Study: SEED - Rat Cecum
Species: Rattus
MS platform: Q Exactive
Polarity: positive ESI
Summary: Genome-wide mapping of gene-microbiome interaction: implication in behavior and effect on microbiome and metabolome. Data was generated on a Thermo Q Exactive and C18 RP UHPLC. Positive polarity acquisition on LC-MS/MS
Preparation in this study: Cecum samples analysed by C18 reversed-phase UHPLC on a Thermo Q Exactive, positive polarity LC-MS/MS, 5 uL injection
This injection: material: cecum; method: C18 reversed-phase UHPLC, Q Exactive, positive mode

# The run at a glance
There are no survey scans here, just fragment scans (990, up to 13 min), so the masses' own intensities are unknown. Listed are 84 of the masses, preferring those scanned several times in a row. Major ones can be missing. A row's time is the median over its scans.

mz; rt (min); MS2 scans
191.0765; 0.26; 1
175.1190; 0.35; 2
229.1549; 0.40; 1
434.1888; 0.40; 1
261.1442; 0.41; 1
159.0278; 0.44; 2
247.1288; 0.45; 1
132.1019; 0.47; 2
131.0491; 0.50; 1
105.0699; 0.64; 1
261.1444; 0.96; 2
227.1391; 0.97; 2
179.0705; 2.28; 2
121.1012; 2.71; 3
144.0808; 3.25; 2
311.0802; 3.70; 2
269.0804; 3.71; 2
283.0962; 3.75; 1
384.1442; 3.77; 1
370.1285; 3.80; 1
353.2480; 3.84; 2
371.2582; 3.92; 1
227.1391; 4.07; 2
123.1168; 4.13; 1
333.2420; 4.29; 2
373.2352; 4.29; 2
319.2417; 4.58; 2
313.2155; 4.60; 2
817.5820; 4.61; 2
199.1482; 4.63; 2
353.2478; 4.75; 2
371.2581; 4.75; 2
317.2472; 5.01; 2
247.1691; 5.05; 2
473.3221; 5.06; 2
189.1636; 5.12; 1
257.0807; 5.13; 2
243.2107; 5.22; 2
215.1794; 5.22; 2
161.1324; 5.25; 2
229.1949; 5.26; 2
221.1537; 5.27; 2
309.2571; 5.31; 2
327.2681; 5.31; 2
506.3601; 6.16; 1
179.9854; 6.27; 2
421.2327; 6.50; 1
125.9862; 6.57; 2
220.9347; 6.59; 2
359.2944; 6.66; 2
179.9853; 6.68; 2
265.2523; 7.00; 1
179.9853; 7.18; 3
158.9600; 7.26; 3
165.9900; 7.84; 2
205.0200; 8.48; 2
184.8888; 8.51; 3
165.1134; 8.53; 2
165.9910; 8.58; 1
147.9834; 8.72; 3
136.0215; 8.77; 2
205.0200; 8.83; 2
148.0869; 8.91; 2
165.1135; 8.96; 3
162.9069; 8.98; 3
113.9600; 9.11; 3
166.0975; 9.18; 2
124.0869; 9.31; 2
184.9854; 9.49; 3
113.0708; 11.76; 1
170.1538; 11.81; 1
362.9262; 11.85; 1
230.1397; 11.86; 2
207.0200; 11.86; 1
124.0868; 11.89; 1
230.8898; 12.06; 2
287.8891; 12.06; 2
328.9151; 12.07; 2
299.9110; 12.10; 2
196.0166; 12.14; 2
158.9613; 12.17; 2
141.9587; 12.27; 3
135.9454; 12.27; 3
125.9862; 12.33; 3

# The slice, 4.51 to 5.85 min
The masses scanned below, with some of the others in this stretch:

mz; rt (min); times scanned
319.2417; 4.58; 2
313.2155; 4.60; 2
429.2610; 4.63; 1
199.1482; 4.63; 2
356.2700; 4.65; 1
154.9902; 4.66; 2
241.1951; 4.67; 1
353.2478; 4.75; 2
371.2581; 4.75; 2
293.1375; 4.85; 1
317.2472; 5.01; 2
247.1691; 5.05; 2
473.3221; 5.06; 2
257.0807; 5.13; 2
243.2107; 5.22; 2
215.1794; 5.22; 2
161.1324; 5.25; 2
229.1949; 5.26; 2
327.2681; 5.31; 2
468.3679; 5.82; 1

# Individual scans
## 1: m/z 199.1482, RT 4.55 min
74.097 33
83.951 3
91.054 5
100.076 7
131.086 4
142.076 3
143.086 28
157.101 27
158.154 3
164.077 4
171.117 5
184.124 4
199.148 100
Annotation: Ion formula C15H19+; adduct and structure open.
Fragment ions:
- 199.148 C15H19+ precursor
- 184.124 C14H16+•
- 171.117 C13H15+ (loss of C2H4)
- 157.101 C12H13+ (loss of C3H6)
- 143.086 C11H11+ (loss of C4H8)
- 131.086 C10H11+ (loss of C5H8)
- 91.054 C7H7+

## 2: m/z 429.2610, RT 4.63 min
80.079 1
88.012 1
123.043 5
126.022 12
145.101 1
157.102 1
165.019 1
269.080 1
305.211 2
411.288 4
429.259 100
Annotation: Tentative composition C24H38NaO5+.

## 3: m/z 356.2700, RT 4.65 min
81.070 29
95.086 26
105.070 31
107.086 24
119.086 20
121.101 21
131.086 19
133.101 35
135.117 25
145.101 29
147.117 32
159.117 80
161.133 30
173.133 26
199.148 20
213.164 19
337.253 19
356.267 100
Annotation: Low-mass fragments fit 173.133 C13H17+, 161.133 C12H17+, 159.117 C12H15+, 147.117 C11H15+, 145.101 C11H13+, 135.117 C10H15+, 133.101 C10H13+, 131.086 C10H11+, 121.101 C9H13+, 119.086 C9H11+, 107.086 C8H11+, 105.070 C8H9+, 95.086 C7H11+, 81.070 C6H9+. Candidate ion formulas, none certain: C22H34N3O+ 0.30.

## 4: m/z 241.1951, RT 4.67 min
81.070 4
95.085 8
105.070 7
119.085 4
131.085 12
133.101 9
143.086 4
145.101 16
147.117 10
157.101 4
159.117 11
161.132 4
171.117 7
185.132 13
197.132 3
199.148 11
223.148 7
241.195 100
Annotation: C18H25+; most likely C18H28O2 as [M+H-2H2O]+. No structure assigned.
Fragment ions:
- 241.195 C18H25+ precursor
- 199.148 C15H19+ (loss of C3H6)
- 197.132 C15H17+ (loss of C3H8)
- 185.132 C14H17+ (loss of C4H8)
- 171.117 C13H15+ (loss of C5H10)
- 161.132 C12H17+ (loss of C6H8)
- 159.117 C12H15+ (loss of C6H10)
- 157.101 C12H13+ (loss of C6H12)
- 147.117 C11H15+ (loss of C7H10)
- 145.101 C11H13+ (loss of C7H12)
- 143.086 C11H11+ (loss of C7H14)
- 133.101 C10H13+
- 131.085 C10H11+
- 119.085 C9H11+
- 105.070 C8H9+
- 95.085 C7H11+
- 81.070 C6H9+
Structure candidates, most likely first:
- 0.26 19 norandrosterone, CC12CCC3C4CCC(O)CC4CCC3C1CCC2=O as [M+H-2H2O]+
- 0.08 CC1=C2CCC3C4=C(CCC3C2CC1)CC(O)CC4 as [M+H-H2O]+
- 0.03 CC12CCC3C4=C(CCCC4)CCC3C1CCC2=O as [M+H-H2O]+
- 0.63 other

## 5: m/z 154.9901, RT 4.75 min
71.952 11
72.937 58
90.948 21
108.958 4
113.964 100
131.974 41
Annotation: Likely inorganic or metal-containing ion.

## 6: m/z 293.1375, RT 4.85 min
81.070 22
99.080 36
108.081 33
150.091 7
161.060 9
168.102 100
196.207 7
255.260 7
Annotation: Low-mass fragments fit 150.091 C9H12NO+, 108.081 C7H10N+, 99.080 C6H11O+, 81.070 C6H9+.

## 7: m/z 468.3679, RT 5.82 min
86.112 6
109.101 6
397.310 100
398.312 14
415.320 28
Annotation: Likely trihydroxycholestanoic acid, CC(CCCC(C)C1CCC2C3C(O)CC4CC(O)CCC4(C)C3CC(O)C12C)C(=O)O or a close isomer (C27H46O5, [M+NH4]+). Likely class: Steroids and steroid derivatives.
Fragment ions:
- 415.320 C27H43O3+ (loss of 2 H2O + NH3)
- 397.310 C27H41O2+
- 109.101 C8H13+
Structure candidates for C27H46O5 [M+NH4]+, most likely first:
- 0.44 trihydroxycholestanoic acid, CC(CCCC(C)C1CCC2C3C(O)CC4CC(O)CCC4(C)C3CC(O)C12C)C(=O)O
- 0.09 CCC1C(O)C2C(CC(O)C3(C)C(C(C)CC(C)C(=O)O)CCC23)C2(C)CCC(O)CC12
- 0.06 3alpha,7alpha,24-trihydroxy-5beta-cholestan-26-oic acid, CC(CCC(O)C(C)C(=O)O)C1CCC2C3C(O)CC4CC(O)CCC4(C)C3CCC12C
- 0.05 1beta,3alpha,7alpha-trihydroxy-5beta-cholestan-26-oic acid, CC(CCCC(C)C1CCC2C3C(O)CC4CC(O)CC(O)C4(C)C3CCC12C)C(=O)O
- 0.05 CCCC1C(O)C2C(CC(O)C3(C)C(C(C)CCC(=O)O)CCC23)C2(C)CCC(O)CC12
- 0.31 other

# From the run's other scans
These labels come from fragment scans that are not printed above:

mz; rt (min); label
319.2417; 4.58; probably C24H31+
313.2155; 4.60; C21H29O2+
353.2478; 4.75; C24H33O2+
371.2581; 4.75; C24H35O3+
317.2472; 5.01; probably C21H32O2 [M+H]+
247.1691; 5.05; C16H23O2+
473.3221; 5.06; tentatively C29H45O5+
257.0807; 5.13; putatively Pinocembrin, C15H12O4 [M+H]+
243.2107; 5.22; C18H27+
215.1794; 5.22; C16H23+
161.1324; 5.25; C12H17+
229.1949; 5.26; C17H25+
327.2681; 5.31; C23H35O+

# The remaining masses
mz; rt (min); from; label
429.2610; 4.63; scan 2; tentatively C24H38NaO5+
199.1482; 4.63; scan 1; C15H19+
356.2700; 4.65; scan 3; unassigned
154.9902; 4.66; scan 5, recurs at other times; probably an inorganic or metal-containing ion (perhaps background, or a peak's tail)
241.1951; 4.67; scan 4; probably C18H28O2 [M+H-2H2O]+
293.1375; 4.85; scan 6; unassigned
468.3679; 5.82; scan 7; likely trihydroxycholestanoic acid or an isomer, C27H46O5 [M+NH4]+